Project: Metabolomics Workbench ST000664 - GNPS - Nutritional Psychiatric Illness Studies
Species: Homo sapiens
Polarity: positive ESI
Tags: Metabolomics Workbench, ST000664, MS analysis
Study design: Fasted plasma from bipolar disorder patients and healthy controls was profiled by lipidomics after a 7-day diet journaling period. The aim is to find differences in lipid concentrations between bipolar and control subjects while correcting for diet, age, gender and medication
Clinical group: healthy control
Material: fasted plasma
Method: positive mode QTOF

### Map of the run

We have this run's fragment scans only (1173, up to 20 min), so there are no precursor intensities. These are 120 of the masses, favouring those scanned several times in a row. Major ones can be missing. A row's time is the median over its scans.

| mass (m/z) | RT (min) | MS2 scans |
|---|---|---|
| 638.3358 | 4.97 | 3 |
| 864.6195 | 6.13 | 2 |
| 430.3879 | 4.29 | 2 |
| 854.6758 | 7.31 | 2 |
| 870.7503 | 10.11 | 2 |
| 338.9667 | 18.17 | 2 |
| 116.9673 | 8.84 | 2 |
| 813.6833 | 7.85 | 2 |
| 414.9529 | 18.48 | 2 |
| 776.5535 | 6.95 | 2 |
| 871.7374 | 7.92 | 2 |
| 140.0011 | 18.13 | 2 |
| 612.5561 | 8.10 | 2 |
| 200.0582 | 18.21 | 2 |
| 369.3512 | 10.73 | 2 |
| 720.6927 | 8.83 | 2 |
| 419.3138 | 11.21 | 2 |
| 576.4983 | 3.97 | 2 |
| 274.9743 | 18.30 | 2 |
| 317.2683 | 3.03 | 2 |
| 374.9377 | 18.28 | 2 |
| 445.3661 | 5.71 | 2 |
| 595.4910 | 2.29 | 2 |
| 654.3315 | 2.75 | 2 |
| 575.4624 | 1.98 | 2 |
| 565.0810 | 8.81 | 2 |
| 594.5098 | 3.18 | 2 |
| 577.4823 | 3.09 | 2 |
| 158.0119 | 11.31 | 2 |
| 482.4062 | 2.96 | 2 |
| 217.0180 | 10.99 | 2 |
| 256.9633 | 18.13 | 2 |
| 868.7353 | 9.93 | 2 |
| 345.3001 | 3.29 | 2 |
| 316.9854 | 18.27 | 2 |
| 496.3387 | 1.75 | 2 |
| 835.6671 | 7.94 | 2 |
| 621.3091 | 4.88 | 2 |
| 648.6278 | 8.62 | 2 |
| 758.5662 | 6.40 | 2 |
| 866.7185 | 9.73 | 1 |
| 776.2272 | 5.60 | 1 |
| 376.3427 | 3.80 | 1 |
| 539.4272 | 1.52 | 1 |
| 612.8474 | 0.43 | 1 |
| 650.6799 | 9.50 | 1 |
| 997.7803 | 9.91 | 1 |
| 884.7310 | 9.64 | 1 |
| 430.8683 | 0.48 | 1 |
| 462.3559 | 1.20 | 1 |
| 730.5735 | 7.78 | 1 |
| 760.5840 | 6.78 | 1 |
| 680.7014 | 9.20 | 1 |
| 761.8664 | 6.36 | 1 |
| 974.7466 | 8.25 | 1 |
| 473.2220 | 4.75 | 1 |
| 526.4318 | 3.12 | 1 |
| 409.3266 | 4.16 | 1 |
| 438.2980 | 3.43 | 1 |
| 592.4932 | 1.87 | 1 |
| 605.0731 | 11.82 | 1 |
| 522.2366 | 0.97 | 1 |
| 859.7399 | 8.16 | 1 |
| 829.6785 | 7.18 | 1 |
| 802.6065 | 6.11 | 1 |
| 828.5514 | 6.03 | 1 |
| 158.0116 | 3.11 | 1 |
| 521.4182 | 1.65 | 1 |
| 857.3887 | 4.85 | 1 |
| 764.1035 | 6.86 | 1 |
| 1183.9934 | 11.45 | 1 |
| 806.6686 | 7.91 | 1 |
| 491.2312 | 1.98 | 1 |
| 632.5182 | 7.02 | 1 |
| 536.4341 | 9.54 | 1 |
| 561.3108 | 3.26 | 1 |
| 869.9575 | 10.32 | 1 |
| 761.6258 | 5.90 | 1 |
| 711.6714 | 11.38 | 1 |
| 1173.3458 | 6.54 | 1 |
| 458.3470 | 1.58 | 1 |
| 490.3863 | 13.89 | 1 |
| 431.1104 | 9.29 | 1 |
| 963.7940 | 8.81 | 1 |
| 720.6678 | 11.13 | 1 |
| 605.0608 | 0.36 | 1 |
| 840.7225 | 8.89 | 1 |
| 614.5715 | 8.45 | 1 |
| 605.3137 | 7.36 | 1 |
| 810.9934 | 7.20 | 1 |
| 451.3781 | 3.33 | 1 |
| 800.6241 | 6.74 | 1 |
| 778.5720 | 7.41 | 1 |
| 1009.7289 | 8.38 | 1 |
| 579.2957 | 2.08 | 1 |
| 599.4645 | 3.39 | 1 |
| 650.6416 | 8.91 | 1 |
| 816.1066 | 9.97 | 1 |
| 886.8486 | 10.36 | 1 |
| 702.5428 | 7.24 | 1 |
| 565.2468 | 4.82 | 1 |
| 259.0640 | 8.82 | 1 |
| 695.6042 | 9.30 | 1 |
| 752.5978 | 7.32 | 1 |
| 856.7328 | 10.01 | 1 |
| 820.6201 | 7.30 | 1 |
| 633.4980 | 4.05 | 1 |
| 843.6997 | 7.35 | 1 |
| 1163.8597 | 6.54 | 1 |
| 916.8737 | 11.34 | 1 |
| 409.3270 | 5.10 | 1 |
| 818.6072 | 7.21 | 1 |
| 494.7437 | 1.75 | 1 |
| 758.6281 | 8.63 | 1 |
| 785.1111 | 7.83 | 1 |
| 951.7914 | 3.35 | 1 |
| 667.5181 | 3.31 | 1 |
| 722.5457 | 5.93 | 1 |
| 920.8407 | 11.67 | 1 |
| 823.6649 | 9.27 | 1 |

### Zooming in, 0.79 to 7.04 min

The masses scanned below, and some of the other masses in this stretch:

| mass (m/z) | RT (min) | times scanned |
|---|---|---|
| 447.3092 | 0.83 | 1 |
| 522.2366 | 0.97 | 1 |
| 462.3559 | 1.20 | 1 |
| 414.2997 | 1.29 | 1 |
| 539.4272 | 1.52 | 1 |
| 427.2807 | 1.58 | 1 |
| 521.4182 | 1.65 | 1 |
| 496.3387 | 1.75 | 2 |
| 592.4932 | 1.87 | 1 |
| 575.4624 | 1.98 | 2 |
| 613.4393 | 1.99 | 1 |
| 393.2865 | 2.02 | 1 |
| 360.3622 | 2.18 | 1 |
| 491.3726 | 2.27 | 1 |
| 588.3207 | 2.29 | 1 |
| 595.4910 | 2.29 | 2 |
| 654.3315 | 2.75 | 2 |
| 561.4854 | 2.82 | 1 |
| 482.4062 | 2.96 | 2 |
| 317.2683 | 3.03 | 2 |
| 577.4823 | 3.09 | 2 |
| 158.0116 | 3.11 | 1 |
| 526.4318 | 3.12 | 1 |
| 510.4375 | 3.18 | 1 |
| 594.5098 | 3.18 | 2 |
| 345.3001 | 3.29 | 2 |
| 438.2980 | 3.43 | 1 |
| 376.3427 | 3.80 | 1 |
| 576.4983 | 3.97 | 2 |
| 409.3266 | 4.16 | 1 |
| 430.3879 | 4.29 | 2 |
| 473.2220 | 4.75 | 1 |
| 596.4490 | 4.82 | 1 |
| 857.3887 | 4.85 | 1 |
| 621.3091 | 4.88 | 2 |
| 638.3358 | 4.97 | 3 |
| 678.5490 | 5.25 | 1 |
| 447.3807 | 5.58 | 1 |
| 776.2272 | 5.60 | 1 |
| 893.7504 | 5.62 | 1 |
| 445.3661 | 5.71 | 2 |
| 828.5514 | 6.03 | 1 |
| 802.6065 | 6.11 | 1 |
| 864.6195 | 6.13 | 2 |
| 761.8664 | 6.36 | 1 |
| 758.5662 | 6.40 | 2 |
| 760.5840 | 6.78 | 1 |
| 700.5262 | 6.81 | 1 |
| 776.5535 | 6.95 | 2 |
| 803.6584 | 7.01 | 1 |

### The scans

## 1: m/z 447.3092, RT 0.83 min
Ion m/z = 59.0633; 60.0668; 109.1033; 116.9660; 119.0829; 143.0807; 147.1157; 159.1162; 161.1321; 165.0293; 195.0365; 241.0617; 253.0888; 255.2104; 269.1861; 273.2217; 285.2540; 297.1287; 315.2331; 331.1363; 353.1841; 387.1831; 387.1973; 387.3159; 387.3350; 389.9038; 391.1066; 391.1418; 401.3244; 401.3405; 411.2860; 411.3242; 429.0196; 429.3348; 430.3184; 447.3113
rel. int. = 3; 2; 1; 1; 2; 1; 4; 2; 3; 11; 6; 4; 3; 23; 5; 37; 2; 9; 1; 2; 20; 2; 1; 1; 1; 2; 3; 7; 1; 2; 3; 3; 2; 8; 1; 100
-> Tentative composition C27H43O5+. This scan alone may not settle the call.

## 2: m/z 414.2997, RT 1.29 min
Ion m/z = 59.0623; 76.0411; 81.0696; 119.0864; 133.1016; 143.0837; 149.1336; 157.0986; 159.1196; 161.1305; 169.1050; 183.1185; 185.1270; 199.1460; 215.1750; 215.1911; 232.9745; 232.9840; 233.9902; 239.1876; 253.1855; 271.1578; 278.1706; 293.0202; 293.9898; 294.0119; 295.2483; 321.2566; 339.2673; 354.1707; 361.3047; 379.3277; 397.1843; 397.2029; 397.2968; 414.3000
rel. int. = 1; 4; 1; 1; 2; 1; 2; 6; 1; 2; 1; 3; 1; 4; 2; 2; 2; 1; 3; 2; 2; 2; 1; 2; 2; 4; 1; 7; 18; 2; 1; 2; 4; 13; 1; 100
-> Ion formula C26H40NO3+; adduct and structure open.

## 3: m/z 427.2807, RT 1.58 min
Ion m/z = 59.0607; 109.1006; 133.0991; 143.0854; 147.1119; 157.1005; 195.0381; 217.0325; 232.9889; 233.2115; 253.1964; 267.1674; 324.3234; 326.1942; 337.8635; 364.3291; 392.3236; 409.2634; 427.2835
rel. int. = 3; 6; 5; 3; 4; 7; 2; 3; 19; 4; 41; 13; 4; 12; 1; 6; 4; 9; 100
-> Fragments with one fitting formula: 157.1005 C12H13+, 147.1119 C6H15N2O2+, 143.0854 C11H11+, 109.1006 C8H13+, 59.0607 C2H7N2+.

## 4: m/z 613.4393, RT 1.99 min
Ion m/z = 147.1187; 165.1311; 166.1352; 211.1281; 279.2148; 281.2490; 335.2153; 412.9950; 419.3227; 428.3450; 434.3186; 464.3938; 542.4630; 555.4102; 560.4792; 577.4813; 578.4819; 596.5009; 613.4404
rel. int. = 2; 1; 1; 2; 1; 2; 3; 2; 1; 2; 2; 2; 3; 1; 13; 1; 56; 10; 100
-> Tentative composition C36H62NaO6+. Another ion of the same compound would help confirm this.

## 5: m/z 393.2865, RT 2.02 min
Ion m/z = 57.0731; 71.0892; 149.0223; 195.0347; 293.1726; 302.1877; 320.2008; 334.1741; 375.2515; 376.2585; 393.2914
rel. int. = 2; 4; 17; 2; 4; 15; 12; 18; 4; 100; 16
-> Tentative composition C21H37N4O3+. Estimated probability 0.68.
Peak assignments:
376.2585 C21H34N3O3+ loss of NH3
302.1877 C19H26O3+•
Chance of each structure for C21H33N3O3 [M+NH4]+:
0.50 CC(C)(C)C(=O)Nc1cc(NC(=O)C(C)(C)C)cc(NC(=O)C(C)(C)C)c1
0.50 none of these

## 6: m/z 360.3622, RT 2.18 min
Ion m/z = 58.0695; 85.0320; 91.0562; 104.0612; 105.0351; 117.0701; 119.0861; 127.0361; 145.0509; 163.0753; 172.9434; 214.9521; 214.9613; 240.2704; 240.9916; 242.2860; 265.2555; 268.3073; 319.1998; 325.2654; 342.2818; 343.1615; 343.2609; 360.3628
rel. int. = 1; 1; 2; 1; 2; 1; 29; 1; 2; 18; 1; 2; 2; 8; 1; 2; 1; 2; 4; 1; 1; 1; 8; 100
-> Ion formula C25H46N+; adduct and structure open. This scan alone may not settle the call.

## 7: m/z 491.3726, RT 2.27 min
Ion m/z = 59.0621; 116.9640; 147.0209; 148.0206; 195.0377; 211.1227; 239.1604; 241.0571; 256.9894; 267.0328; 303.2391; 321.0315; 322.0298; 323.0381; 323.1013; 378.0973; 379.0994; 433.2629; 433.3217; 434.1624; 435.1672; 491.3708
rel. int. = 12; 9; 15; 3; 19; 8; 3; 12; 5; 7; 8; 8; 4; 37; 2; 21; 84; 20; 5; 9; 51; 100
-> Tentative composition C30H51O5+. Much of the strong signal is not assigned to this ion.

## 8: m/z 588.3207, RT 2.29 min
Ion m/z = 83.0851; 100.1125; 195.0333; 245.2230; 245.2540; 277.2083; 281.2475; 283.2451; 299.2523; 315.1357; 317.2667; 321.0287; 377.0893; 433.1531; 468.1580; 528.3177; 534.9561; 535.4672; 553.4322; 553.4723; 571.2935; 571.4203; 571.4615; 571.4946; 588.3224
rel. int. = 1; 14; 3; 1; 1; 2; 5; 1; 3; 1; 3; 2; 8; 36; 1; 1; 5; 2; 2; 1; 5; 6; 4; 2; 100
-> Mass differences fit NH3 to 571.2935. Fragments with one fitting formula: 100.1125 C6H14N+.

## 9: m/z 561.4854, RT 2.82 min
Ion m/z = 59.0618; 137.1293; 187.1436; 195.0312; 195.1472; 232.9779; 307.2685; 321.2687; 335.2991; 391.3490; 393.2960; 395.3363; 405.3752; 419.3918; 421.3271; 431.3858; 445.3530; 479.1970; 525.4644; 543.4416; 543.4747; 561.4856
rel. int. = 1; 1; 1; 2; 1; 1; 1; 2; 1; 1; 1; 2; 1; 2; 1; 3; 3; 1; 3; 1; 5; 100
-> Mass differences fit H2O to 543.4747, 2 H2O to 525.4644.

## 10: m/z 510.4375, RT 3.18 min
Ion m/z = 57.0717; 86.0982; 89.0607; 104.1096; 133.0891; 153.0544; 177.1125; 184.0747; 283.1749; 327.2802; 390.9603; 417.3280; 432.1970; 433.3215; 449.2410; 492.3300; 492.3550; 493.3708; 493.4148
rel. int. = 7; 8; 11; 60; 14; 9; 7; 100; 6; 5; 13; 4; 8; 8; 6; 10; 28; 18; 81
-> Mass differences fit NH3 to 493.4148. Fragments with one fitting formula: 89.0607 C4H9O2+.

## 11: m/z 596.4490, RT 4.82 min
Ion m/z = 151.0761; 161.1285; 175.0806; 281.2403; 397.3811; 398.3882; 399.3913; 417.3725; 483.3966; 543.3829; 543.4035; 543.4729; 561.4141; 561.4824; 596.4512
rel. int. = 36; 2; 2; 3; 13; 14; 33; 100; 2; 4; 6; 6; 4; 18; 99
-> Ion C34H62NO7+, likely [M+NH4]+ of C34H58O7; structure open. Estimated probability 0.91. Class: Prenol lipids. This scan alone may not settle the call.
Peak assignments:
596.4512 C34H62NO7+ precursor
543.4035 C34H55O5+ loss of 2 H2O + NH3
417.3725 C28H49O2+
397.3811 C29H49+
151.0761 C9H11O2+
Chance of each structure for C34H58O7 [M+NH4]+:
0.07 Cc1c(OC2OC(CO)C(O)C(O)C2O)cc2c(c1C)OC(C)(CCCC(C)CCCC(C)CCCC(C)C)CC2 (in silico)
0.04 Cc1c(C)c2c(c(C3OC(CO)C(O)C(O)C3O)c1O)CCC(C)(CCCC(C)CCCC(C)CCCC(C)C)O2
0.89 none of these

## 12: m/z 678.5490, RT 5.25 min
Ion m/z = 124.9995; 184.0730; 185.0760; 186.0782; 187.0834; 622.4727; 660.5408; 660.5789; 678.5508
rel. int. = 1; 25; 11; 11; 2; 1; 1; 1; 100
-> Tentative formulas, best first: C36H77N3O6P+ 0.24.

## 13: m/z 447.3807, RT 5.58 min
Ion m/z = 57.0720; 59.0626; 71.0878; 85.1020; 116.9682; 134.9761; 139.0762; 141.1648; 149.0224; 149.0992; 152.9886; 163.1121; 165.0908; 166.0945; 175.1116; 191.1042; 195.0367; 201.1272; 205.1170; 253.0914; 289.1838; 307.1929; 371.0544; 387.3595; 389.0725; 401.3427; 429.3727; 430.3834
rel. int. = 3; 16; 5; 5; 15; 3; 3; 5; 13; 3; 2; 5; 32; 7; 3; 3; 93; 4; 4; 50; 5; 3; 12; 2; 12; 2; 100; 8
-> [M+H]+ of C29H50O3; a weak lead is Tocopherylquinone, CC1=C(C)C(=O)C(CCC(C)(O)CCCC(C)CCCC(C)CCCC(C)C)=C(C)C1=O or something close to it. Much of the strong signal is not assigned to this ion.

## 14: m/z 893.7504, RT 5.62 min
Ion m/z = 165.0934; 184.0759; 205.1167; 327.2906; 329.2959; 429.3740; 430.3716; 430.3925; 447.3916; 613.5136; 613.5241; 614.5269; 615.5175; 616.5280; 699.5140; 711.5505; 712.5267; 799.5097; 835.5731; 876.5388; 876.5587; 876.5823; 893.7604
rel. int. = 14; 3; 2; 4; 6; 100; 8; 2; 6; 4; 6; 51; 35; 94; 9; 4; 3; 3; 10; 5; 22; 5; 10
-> Appears at about the same time as scan 13, and the two masses fit one molecule, C29H50O3, as [M+H]+ there and [2M+H]+ here. That would make the ion C58H101O6+.

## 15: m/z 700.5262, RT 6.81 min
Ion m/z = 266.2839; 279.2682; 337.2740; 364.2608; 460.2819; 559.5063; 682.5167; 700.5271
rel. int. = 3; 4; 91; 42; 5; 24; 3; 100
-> A weak lead: PE O-34:3, C39H74NO7P, [M+H]+. Estimated probability 0.58.
Peak assignments:
700.5271 C39H75NO7P+ precursor
559.5063 C37H67O3+
460.2819 C23H43NO6P+
364.2608 C18H39NO4P+
337.2740 C21H37O3+
279.2682 C19H35O+

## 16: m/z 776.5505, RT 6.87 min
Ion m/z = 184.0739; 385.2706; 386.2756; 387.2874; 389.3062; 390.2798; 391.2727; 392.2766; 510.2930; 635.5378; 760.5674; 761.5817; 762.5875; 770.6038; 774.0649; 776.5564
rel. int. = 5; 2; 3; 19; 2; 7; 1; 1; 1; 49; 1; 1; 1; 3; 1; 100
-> Ion formula C45H79NO7P+; adduct and structure open.

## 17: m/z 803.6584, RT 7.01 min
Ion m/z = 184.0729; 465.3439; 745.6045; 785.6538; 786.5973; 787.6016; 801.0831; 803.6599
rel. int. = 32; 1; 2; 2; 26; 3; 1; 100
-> Ion C45H92N2O7P+, likely [M+H]+ of C45H91N2O7P; structure open. Estimated probability 0.75.
Peak assignments:
803.6599 C45H92N2O7P+ precursor
785.6538 C45H90N2O6P+ loss of H2O
184.0729 C5H15NO4P+

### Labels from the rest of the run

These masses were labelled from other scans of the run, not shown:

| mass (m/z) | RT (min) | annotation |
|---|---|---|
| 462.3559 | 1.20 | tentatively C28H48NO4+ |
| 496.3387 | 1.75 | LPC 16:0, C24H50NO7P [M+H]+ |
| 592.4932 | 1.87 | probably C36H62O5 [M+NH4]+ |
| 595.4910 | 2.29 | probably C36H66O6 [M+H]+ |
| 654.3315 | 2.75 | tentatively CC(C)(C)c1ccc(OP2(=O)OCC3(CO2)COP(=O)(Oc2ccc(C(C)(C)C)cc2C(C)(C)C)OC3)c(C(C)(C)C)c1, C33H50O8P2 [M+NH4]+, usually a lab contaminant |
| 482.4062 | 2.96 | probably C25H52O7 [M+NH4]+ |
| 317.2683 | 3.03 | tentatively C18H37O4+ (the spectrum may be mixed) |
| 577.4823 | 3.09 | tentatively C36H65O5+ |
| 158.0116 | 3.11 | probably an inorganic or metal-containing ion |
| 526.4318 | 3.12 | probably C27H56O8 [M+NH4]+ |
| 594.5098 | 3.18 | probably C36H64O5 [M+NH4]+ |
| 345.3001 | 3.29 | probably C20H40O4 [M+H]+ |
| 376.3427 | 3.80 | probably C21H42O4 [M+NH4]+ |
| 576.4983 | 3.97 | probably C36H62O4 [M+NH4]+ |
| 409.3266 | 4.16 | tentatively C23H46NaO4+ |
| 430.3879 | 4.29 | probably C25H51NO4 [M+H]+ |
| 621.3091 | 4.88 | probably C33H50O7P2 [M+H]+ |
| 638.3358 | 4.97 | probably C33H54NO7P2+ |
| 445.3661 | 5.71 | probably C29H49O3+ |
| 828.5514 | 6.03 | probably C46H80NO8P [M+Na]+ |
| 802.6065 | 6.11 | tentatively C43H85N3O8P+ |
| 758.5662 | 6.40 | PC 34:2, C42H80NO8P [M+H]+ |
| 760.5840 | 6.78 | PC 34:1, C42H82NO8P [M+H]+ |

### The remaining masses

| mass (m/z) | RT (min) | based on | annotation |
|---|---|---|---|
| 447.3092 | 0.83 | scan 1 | tentatively C27H43O5+ |
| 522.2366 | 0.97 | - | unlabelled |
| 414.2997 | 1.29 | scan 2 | probably C26H40NO3+ |
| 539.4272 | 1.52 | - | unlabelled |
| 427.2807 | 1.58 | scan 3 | unlabelled |
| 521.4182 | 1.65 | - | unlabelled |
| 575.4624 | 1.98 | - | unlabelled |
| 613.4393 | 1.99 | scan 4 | tentatively C36H62NaO6+ |
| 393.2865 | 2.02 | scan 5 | tentatively C21H37N4O3+ |
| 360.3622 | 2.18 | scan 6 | probably C25H46N+ |
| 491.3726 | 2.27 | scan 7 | tentatively C30H51O5+ (the spectrum may be mixed) |
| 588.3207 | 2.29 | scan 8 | unlabelled |
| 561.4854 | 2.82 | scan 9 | unlabelled |
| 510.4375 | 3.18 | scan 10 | unlabelled |
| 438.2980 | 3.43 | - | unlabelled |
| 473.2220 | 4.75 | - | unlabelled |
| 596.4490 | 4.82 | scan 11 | probably C34H58O7 [M+NH4]+ |
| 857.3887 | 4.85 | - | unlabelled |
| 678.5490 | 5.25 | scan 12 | unlabelled |
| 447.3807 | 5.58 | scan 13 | tentatively Tocopherylquinone or an isomer, C29H50O3 [M+H]+ (the spectrum may be mixed) |
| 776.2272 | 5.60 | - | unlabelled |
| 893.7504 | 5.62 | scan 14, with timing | probably [2M+H]+ of the molecule that gives 447.3807 (tentatively Tocopherylquinone or an isomer) |
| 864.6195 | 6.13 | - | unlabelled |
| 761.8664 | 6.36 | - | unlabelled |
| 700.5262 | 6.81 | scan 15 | tentatively PE O-34:3, C39H74NO7P [M+H]+ |
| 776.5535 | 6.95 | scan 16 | probably C45H79NO7P+ |
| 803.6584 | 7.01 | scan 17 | probably C45H91N2O7P [M+H]+ |

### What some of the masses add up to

- At 5.58 min, 2 masses probably come from one molecule, tentatively Tocopherylquinone or an isomer (C29H50O3): 447.3807 [M+H]+ and 893.7504 [2M+H]+.